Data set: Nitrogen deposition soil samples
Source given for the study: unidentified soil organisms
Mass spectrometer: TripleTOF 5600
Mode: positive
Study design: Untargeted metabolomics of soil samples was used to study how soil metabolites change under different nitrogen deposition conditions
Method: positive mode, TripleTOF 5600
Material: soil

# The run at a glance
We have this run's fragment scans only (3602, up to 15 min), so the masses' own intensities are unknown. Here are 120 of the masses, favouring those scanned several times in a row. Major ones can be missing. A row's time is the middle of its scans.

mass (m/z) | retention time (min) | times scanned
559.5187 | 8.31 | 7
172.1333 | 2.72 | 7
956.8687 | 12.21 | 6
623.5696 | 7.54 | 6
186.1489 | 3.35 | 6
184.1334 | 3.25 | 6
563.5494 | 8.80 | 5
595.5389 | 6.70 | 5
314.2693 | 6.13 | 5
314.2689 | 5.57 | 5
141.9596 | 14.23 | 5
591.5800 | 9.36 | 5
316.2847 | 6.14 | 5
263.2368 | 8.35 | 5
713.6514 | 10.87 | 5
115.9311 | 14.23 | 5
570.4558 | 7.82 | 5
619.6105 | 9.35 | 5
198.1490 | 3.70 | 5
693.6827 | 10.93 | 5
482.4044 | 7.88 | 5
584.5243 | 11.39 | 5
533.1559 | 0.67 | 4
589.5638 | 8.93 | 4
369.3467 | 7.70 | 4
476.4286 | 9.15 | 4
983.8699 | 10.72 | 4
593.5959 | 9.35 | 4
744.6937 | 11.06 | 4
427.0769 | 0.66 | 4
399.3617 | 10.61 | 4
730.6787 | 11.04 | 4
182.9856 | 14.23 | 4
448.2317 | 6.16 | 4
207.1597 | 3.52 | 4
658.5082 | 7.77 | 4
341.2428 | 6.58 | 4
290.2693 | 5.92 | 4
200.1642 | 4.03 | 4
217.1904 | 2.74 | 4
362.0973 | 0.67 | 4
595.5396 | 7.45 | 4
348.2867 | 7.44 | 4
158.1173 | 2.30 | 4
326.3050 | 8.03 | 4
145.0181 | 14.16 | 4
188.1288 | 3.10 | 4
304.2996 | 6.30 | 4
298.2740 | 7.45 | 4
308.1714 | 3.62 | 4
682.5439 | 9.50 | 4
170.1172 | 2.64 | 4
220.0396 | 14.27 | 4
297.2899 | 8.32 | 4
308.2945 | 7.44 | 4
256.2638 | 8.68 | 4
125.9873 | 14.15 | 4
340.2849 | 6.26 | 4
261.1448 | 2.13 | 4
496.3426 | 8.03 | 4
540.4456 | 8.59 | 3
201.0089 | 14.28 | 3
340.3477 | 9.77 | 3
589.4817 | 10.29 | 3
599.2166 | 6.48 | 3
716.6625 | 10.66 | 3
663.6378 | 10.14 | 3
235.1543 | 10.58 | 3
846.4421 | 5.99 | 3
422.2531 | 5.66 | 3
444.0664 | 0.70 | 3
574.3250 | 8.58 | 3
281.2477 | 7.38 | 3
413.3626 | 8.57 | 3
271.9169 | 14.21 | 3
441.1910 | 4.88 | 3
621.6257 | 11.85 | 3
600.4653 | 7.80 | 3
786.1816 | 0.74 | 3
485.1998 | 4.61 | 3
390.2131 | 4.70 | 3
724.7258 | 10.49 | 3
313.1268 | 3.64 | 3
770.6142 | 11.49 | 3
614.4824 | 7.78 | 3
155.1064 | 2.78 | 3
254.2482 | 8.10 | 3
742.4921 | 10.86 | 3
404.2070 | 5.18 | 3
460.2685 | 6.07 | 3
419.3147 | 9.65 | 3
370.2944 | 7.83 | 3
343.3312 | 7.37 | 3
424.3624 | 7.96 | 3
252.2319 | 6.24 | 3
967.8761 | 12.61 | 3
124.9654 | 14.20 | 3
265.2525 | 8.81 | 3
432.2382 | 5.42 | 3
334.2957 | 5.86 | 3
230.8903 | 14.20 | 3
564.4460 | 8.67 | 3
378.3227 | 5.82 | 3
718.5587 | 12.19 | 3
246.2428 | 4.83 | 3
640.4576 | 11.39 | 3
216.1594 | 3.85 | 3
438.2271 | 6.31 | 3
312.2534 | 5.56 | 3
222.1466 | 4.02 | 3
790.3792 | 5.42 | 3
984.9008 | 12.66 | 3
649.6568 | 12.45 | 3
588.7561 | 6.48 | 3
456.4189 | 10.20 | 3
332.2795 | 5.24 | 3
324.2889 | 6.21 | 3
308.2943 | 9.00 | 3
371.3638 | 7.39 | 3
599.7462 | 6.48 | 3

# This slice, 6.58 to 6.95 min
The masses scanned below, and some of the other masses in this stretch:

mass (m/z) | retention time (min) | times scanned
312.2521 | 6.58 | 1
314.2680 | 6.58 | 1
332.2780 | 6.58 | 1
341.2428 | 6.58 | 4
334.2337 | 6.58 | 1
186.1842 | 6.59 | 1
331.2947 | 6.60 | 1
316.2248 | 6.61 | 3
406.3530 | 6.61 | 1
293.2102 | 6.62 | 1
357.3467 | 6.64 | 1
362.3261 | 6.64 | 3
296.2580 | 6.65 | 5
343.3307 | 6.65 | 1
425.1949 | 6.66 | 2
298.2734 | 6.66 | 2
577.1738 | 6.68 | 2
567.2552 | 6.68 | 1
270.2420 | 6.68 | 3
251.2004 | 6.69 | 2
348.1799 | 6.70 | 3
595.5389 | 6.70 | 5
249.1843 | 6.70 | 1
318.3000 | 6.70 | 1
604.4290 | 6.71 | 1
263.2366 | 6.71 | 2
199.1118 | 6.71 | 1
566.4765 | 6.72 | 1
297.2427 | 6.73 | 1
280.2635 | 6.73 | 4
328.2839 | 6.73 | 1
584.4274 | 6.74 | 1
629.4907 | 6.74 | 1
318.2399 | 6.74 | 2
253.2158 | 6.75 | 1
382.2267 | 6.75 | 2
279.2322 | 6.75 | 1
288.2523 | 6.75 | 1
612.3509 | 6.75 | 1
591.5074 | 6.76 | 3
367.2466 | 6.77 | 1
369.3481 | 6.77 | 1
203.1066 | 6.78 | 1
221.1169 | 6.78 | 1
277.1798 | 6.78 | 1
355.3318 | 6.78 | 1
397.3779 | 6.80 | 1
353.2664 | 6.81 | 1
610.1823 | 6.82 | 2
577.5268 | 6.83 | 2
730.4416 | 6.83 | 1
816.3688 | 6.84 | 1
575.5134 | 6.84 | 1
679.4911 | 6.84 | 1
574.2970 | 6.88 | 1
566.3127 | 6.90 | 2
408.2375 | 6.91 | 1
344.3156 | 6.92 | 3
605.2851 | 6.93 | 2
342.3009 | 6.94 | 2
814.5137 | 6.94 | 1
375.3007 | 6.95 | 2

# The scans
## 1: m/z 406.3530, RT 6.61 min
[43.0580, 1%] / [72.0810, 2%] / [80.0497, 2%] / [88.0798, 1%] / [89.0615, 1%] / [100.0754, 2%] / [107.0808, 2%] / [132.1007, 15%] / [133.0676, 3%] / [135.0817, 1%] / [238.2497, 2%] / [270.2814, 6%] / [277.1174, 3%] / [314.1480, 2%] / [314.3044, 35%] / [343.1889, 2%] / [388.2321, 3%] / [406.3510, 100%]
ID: Tentative composition C22H48NO5+. Estimated probability 0.50.
Peak assignments:
72.0810 C4H10N+
80.0497 C5H6N+
100.0754 C5H10NO+
132.1007 C6H14NO2+
270.2814 C17H36NO+
314.3044 C19H40NO2+
406.3510 C22H48NO5+ precursor

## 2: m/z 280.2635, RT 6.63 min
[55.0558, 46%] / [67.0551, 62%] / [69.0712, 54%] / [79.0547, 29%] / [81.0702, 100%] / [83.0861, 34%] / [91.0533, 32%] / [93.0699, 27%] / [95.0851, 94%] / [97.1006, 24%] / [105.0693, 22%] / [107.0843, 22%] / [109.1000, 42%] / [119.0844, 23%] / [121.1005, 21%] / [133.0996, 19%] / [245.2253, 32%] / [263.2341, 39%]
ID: Composition C18H34NO+; not identified further. Estimated probability 1.00. Class: Fatty Acyls.
Peak assignments:
55.0558 C4H7+
67.0551 C5H7+
69.0712 C5H9+
79.0547 C6H7+
81.0702 C6H9+
83.0861 C6H11+
91.0533 C7H7+
93.0699 C7H9+
95.0851 C7H11+
97.1006 C7H13+
105.0693 C8H9+
107.0843 C8H11+
109.1000 C8H13+
119.0844 C9H11+
121.1005 C9H13+
245.2253 C18H29+

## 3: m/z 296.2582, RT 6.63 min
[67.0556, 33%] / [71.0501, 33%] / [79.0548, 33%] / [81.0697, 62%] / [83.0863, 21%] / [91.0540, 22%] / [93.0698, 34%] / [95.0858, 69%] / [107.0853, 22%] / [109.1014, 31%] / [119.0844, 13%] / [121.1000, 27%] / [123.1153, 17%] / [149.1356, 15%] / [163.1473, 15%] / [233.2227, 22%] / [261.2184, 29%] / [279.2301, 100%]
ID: Composition C18H34NO2+; not identified further. Estimated probability 0.98.
Peak assignments:
67.0556 C5H7+
71.0501 C4H7O+
79.0548 C6H7+
81.0697 C6H9+
83.0863 C6H11+
91.0540 C7H7+
93.0698 C7H9+
95.0858 C7H11+
107.0853 C8H11+
109.1014 C8H13+
119.0844 C9H11+
121.1000 C9H13+
163.1473 C12H19+
279.2301 C18H31O2+

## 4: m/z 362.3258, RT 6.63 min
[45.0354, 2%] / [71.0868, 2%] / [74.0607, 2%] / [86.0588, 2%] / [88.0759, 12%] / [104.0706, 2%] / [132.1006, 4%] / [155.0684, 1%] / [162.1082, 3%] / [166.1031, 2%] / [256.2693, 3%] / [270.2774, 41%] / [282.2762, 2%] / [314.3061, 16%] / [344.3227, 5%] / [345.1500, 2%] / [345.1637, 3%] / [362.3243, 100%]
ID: Composition C20H44NO4+; not identified further. Estimated probability 0.97.
Ranked candidates for C20H43NO4 [M+H]+:
0.23 3-[2,3-dihydroxypropyl(tetradecyl)amino]propane-1,2-diol, CCCCCCCCCCCCCCN(CC(O)CO)CC(O)CO
0.77 other
Peak assignments:
71.0868 C5H11+
86.0588 C4H8NO+
88.0759 C4H10NO+
104.0706 C4H10NO2+
132.1006 C6H14NO2+
270.2774 C17H36NO+
314.3061 C19H40NO2+
362.3243 C20H44NO4+ precursor

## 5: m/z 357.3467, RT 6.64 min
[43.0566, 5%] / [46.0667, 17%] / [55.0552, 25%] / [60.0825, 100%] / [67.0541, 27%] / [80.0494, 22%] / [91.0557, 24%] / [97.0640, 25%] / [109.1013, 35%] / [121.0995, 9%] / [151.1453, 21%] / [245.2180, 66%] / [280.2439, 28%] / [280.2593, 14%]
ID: Tentative composition C21H45N2O2+. A better scan would help confirm this. Some main peaks are unassigned, so the spectrum may be mixed.

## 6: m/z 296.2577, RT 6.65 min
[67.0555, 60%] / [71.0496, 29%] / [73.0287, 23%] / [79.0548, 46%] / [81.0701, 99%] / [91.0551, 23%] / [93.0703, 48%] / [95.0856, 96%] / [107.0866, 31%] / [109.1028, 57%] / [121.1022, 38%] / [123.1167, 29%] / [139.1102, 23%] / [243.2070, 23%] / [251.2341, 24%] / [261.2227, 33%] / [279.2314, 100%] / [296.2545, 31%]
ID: Composition C18H34NO2+; not identified further. Estimated probability 0.98.
Peak assignments:
67.0555 C5H7+
71.0496 C4H7O+
73.0287 C3H5O2+
79.0548 C6H7+
81.0701 C6H9+
91.0551 C7H7+
93.0703 C7H9+
95.0856 C7H11+
107.0866 C8H11+
109.1028 C8H13+
121.1022 C9H13+
123.1167 C9H15+
261.2227 C18H29O+
279.2314 C18H31O2+

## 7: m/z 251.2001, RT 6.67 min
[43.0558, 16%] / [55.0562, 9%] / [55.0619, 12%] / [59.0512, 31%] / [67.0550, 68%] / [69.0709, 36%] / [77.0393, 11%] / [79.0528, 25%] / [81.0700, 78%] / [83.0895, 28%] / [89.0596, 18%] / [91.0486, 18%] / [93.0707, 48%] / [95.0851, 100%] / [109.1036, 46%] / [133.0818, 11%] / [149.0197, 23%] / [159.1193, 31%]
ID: Composition C16H27O2+; not identified further. Estimated probability 1.00.
Peak assignments:
43.0558 C3H7+
67.0550 C5H7+
69.0709 C5H9+
77.0393 C6H5+
79.0528 C6H7+
81.0700 C6H9+
93.0707 C7H9+
95.0851 C7H11+

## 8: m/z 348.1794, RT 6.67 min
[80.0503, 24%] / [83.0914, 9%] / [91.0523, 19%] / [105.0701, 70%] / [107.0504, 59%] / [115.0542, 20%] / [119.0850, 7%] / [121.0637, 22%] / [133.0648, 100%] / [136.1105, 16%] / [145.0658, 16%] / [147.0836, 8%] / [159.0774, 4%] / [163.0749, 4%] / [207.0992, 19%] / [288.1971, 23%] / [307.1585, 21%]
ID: Composition C19H26NO5+; not identified further. Estimated probability 1.00.
Peak assignments:
105.0701 C8H9+
107.0504 C7H7O+
115.0542 C9H7+
119.0850 C9H11+
121.0637 C8H9O+
133.0648 C9H9O+
145.0658 C10H9O+
163.0749 C10H11O2+

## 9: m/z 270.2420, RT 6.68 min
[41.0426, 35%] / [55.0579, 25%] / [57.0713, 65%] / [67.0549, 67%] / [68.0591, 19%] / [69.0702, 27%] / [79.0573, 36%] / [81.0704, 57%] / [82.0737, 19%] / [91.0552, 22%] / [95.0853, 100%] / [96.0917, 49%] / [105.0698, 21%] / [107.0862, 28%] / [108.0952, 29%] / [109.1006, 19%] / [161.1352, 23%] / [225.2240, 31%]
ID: Composition C16H32NO2+; not identified further. Estimated probability 0.93.
Peak assignments:
57.0713 C4H9+
67.0549 C5H7+
69.0702 C5H9+
81.0704 C6H9+
91.0552 C7H7+
95.0853 C7H11+
105.0698 C8H9+
107.0862 C8H11+
109.1006 C8H13+

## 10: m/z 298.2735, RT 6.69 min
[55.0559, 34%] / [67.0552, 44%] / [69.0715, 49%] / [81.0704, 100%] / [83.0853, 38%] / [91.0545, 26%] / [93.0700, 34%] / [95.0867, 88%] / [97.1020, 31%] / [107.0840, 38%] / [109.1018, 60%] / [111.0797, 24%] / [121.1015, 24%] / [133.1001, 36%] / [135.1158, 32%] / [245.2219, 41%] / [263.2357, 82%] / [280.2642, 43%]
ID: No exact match. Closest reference: FA 18:2 ([M+H]+ 281.2475), shifted by +17.0265 (+H3N). (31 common, 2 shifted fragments) Ion formula C18H36NO2+. Treat the relationship as a lead only.
Peak assignments:
67.0552 C5H7+
69.0715 C5H9+
81.0704 C6H9+
83.0853 C6H11+
91.0545 C7H7+
93.0700 C7H9+
95.0867 C7H11+
97.1020 C7H13+
109.1018 C8H13+
111.0797 C7H11O+
121.1015 C9H13+
133.1001 C10H13+
135.1158 C10H15+
263.2357 C18H31O+
280.2642 C18H34NO+

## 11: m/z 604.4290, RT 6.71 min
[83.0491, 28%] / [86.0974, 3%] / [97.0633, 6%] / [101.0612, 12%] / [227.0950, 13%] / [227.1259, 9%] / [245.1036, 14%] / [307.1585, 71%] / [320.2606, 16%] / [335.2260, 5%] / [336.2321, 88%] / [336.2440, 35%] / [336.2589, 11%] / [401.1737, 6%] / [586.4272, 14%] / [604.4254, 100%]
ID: Tentative formulas, best first: C32H63NO7P+, score 0.12. Fragments with one fitting formula: 101.0612 C5H9O2+.

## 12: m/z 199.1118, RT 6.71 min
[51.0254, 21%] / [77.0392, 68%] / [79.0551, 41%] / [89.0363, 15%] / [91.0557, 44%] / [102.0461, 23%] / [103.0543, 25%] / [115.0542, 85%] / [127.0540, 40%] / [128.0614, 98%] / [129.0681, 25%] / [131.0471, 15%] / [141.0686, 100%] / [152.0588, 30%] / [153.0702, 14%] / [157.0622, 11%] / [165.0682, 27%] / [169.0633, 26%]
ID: Composition C14H15O+; not identified further. Estimated probability 0.99.
Peak assignments:
77.0392 C6H5+
79.0551 C6H7+
91.0557 C7H7+
103.0543 C8H7+
115.0542 C9H7+
127.0540 C10H7+
141.0686 C11H9+
153.0702 C12H9+
169.0633 C12H9O+

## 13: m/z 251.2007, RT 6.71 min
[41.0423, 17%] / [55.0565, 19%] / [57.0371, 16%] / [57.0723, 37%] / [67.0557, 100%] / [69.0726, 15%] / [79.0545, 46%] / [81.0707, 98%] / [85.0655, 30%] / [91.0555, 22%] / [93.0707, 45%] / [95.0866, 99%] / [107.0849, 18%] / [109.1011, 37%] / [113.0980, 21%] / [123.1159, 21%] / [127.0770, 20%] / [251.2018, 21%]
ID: Composition C16H27O2+; not identified further. Estimated probability 1.00. Class: Fatty Acyls.
Peak assignments:
67.0557 C5H7+
79.0545 C6H7+
81.0707 C6H9+
85.0655 C5H9O+
91.0555 C7H7+
93.0707 C7H9+
95.0866 C7H11+
107.0849 C8H11+
109.1011 C8H13+
123.1159 C9H15+
127.0770 C7H11O2+
251.2018 C16H27O2+ precursor

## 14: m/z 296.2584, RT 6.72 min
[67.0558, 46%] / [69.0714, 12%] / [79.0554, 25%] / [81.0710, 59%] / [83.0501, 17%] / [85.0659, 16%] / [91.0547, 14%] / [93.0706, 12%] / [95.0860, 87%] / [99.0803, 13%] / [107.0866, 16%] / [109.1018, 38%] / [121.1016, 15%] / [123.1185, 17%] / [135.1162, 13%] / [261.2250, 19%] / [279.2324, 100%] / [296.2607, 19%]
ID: Composition C18H34NO2+; not identified further. Estimated probability 0.98.
Peak assignments:
67.0558 C5H7+
69.0714 C5H9+
79.0554 C6H7+
81.0710 C6H9+
83.0501 C5H7O+
85.0659 C5H9O+
91.0547 C7H7+
93.0706 C7H9+
95.0860 C7H11+
99.0803 C6H11O+
107.0866 C8H11+
109.1018 C8H13+
121.1016 C9H13+
123.1185 C9H15+
135.1162 C10H15+
279.2324 C18H31O2+
296.2607 C18H34NO2+ precursor

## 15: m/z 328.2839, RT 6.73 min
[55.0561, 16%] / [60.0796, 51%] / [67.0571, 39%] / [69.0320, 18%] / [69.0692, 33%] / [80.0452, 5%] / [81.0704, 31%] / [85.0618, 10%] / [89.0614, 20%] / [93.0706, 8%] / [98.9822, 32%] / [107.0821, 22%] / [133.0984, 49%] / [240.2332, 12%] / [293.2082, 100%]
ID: Tentative composition C19H38NO3+. Some main peaks are unassigned, so the spectrum may be mixed.

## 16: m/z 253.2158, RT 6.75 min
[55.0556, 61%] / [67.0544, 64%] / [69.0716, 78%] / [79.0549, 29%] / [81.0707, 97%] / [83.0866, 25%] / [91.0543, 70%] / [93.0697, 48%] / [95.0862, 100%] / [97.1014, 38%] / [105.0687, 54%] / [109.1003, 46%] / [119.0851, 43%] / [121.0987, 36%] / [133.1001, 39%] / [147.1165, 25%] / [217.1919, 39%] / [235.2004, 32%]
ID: Composition C16H29O2+; not identified further. Estimated probability 1.00.
Peak assignments:
55.0556 C4H7+
67.0544 C5H7+
79.0549 C6H7+
81.0707 C6H9+
83.0866 C6H11+
91.0543 C7H7+
93.0697 C7H9+
95.0862 C7H11+
97.1014 C7H13+
105.0687 C8H9+
109.1003 C8H13+
119.0851 C9H11+
133.1001 C10H13+

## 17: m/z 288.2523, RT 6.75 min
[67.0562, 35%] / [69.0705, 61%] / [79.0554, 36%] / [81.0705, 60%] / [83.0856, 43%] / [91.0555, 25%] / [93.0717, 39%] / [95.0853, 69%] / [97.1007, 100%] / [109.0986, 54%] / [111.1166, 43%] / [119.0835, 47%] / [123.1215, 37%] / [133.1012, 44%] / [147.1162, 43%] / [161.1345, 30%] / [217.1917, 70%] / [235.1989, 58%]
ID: Composition C16H34NO3+; not identified further. Estimated probability 0.98.
Peak assignments:
69.0705 C5H9+
79.0554 C6H7+
81.0705 C6H9+
83.0856 C6H11+
91.0555 C7H7+
95.0853 C7H11+
97.1007 C7H13+
111.1166 C8H15+
133.1012 C10H13+
147.1162 C11H15+

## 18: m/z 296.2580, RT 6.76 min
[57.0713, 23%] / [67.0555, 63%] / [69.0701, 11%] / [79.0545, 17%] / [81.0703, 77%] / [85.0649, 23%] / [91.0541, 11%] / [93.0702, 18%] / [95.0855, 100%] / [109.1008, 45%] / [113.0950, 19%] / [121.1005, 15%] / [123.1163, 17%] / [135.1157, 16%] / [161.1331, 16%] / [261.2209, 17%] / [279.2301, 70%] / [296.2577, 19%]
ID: Composition C18H34NO2+; not identified further. Estimated probability 1.00.
Peak assignments:
57.0713 C4H9+
67.0555 C5H7+
69.0701 C5H9+
79.0545 C6H7+
81.0703 C6H9+
85.0649 C5H9O+
91.0541 C7H7+
93.0702 C7H9+
95.0855 C7H11+
109.1008 C8H13+
113.0950 C7H13O+
121.1005 C9H13+
123.1163 C9H15+
135.1157 C10H15+
161.1331 C12H17+
261.2209 C18H29O+
279.2301 C18H31O2+
296.2577 C18H34NO2+ precursor

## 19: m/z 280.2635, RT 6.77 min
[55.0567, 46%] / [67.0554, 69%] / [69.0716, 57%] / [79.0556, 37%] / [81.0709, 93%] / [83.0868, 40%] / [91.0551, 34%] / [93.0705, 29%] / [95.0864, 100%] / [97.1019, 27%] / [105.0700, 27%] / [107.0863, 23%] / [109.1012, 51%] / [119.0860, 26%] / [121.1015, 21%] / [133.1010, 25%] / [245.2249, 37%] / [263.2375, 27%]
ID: Composition C18H34NO+; not identified further. Estimated probability 1.00.
Peak assignments:
67.0554 C5H7+
79.0556 C6H7+
81.0709 C6H9+
83.0868 C6H11+
91.0551 C7H7+
93.0705 C7H9+
95.0864 C7H11+
97.1019 C7H13+
105.0700 C8H9+
107.0863 C8H11+
109.1012 C8H13+
119.0860 C9H11+
121.1015 C9H13+
133.1010 C10H13+
245.2249 C18H29+
263.2375 C18H31O+

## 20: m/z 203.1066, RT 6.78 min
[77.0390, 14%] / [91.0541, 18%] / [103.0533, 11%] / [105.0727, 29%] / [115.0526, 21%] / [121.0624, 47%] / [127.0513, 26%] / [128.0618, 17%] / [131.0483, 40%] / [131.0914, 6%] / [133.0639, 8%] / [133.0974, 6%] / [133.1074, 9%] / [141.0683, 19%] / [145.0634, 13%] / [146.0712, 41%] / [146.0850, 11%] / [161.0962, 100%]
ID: Composition C13H15O2+; not identified further. This ion alone may not settle the call. Estimated probability 0.98.
Peak assignments:
77.0390 C6H5+
91.0541 C7H7+
103.0533 C8H7+
131.0483 C9H7O+
133.0639 C9H9O+
145.0634 C10H9O+
161.0962 C11H13O+

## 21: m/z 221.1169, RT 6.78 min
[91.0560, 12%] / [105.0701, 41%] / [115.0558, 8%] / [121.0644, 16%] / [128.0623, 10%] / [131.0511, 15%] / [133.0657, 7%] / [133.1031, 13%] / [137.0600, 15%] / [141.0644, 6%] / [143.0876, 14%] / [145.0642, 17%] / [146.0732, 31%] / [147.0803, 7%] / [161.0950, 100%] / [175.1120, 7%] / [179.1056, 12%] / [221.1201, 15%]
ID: Composition C13H17O3+; not identified further. Estimated probability 1.00.
Peak assignments:
105.0701 C8H9+
115.0558 C9H7+
121.0644 C8H9O+
133.0657 C9H9O+
137.0600 C8H9O2+
145.0642 C10H9O+
147.0803 C10H11O+
161.0950 C11H13O+
175.1120 C12H15O+
179.1056 C11H15O2+

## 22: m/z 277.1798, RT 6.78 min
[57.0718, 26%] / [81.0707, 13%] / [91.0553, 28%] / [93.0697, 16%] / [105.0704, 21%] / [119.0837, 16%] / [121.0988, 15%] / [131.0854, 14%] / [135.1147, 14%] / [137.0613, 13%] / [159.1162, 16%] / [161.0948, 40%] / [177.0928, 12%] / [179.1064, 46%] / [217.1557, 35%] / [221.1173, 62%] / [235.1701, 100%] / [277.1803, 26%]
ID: Composition C17H25O3+; not identified further. Estimated probability 0.98.
Ranked candidates for C17H24O3 [M+H]+:
0.27 Onchidal, C=C1CCCC(C)(C)C1CC=C(C=O)C=COC(C)=O
0.04 (3-formyl-7,11-dimethyldodeca-1,3,6,10-tetraenyl) acetate, CC(=O)OC=CC(C=O)=CCC=C(C)CCC=C(C)C
0.69 other
Peak assignments:
81.0707 C6H9+
91.0553 C7H7+
93.0697 C7H9+
105.0704 C8H9+
131.0854 C10H11+
137.0613 C8H9O2+
159.1162 C12H15+
161.0948 C11H13O+
177.0928 C11H13O2+
179.1064 C11H15O2+
221.1173 C13H17O3+
235.1701 C15H23O2+
277.1803 C17H25O3+ precursor

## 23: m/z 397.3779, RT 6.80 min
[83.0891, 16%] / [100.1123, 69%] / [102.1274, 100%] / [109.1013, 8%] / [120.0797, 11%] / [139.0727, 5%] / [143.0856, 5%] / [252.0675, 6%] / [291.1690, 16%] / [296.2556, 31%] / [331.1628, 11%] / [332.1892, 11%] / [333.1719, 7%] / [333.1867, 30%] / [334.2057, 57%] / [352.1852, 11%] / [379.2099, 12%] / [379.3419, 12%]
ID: Fragments with one fitting formula: 109.1013 C8H13+, 102.1274 C6H16N+, 100.1123 C6H14N+.

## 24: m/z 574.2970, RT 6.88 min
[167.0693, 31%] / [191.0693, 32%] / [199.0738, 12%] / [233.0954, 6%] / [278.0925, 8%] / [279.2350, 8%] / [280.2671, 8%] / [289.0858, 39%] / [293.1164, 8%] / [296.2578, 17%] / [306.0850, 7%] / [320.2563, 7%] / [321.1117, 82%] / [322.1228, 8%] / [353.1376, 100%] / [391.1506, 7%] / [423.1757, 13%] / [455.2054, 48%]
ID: Ion C31H44NO9+, likely [M+NH4]+ of C31H40O9; structure open. Estimated probability 0.97.
Ranked candidates for C31H40O9 [M+NH4]+:
0.16 COc1cc(C2Oc3c(OC)cc(C=CCOC(=O)CC(C)C)cc3C2COC(=O)CC(C)C)cc(OC)c1O (in silico)
0.03 COc1cc(C2Oc3cc(C=CCOC(=O)CC(C)C)cc(C)c3OC2COC(=O)CC(C)C)cc(OC)c1O
0.81 other
Peak assignments:
167.0693 C9H11O3+
191.0693 C11H11O3+
199.0738 C13H11O2+
233.0954 C17H13O+
289.0858 C19H13O3+
293.1164 C19H17O3+
296.2578 C18H34NO2+
306.0850 C11H16NO9+
353.1376 C21H21O5+
455.2054 C26H31O7+

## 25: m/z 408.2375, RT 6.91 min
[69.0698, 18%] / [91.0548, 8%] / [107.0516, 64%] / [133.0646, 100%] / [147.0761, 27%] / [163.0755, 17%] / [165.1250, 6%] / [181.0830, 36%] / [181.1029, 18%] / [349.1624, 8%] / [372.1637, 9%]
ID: Ion C22H34NO6+, likely [M+NH4]+ of C22H30O6; structure open. Estimated probability 0.93.
Ranked candidates for C22H30O6 [M+NH4]+:
0.16 COc1cc(CCC(O)CC(O)CCc2ccc(O)cc2)cc(OC)c1OC (in silico)
0.84 other
Peak assignments:
69.0698 C5H9+
91.0548 C7H7+
133.0646 C9H9O+
163.0755 C10H11O2+
181.1029 C14H13+
349.1624 C19H25O6+

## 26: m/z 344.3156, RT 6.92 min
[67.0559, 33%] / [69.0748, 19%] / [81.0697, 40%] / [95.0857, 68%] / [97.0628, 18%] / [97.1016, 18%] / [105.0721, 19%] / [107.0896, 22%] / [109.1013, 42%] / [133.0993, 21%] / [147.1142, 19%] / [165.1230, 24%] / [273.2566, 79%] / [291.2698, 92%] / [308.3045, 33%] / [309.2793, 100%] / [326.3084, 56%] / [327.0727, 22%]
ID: Composition C20H42NO3+; not identified further. Estimated probability 0.95.
Peak assignments:
81.0697 C6H9+
95.0857 C7H11+
97.1016 C7H13+
109.1013 C8H13+
273.2566 C20H33+
291.2698 C20H35O+
309.2793 C20H37O2+
326.3084 C20H40NO2+

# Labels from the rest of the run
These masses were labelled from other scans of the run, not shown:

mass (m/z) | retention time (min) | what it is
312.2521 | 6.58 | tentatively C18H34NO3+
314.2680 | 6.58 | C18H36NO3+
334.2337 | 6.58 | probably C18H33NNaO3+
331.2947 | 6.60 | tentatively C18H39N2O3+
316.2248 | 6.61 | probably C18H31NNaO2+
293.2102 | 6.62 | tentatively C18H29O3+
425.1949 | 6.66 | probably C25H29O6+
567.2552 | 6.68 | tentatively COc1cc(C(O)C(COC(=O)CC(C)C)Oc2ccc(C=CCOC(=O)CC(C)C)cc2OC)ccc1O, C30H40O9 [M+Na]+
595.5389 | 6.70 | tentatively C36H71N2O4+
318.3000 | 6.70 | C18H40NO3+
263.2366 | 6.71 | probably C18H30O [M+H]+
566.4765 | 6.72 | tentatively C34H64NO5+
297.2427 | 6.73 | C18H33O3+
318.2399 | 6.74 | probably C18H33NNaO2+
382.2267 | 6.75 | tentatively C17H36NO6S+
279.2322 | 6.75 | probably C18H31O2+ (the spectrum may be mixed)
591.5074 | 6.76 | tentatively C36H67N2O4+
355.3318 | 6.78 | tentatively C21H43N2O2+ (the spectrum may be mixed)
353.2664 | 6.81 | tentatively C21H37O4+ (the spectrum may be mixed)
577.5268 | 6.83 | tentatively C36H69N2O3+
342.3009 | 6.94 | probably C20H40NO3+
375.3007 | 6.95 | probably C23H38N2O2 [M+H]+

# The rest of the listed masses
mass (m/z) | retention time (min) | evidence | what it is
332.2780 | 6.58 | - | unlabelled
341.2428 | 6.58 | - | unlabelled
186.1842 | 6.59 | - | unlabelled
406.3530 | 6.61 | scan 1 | tentatively C22H48NO5+
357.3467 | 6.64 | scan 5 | tentatively C21H45N2O2+ (the spectrum may be mixed)
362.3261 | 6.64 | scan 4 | C20H44NO4+
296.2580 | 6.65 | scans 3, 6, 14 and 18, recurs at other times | C18H34NO2+ (perhaps background, or a peak's tail)
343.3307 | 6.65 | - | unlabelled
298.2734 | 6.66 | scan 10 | C18H36NO2+
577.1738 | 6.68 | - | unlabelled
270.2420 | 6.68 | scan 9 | C16H32NO2+
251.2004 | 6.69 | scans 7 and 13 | C16H27O2+
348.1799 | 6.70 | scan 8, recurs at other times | C19H26NO5+ (perhaps background, or a peak's tail)
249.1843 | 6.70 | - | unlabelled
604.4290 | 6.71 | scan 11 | unlabelled
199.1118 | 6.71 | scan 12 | C14H15O+
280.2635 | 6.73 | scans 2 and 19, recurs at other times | C18H34NO+ (perhaps background, or a peak's tail)
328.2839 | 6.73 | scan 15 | tentatively C19H38NO3+ (the spectrum may be mixed)
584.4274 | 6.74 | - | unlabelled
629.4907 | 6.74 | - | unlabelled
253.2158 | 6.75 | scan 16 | C16H29O2+
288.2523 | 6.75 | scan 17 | C16H34NO3+
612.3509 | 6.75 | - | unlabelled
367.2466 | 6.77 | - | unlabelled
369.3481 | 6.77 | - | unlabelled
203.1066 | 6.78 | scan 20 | probably C13H15O2+
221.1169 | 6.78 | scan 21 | C13H17O3+
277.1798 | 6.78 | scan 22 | C17H25O3+
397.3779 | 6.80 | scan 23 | unlabelled
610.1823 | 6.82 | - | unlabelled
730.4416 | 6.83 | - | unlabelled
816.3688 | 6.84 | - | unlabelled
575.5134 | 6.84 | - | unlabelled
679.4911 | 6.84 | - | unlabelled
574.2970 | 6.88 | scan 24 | probably C31H40O9 [M+NH4]+
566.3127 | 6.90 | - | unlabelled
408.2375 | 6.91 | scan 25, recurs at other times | probably C22H30O6 [M+NH4]+ (perhaps background, or a peak's tail)
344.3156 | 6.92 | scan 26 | C20H42NO3+
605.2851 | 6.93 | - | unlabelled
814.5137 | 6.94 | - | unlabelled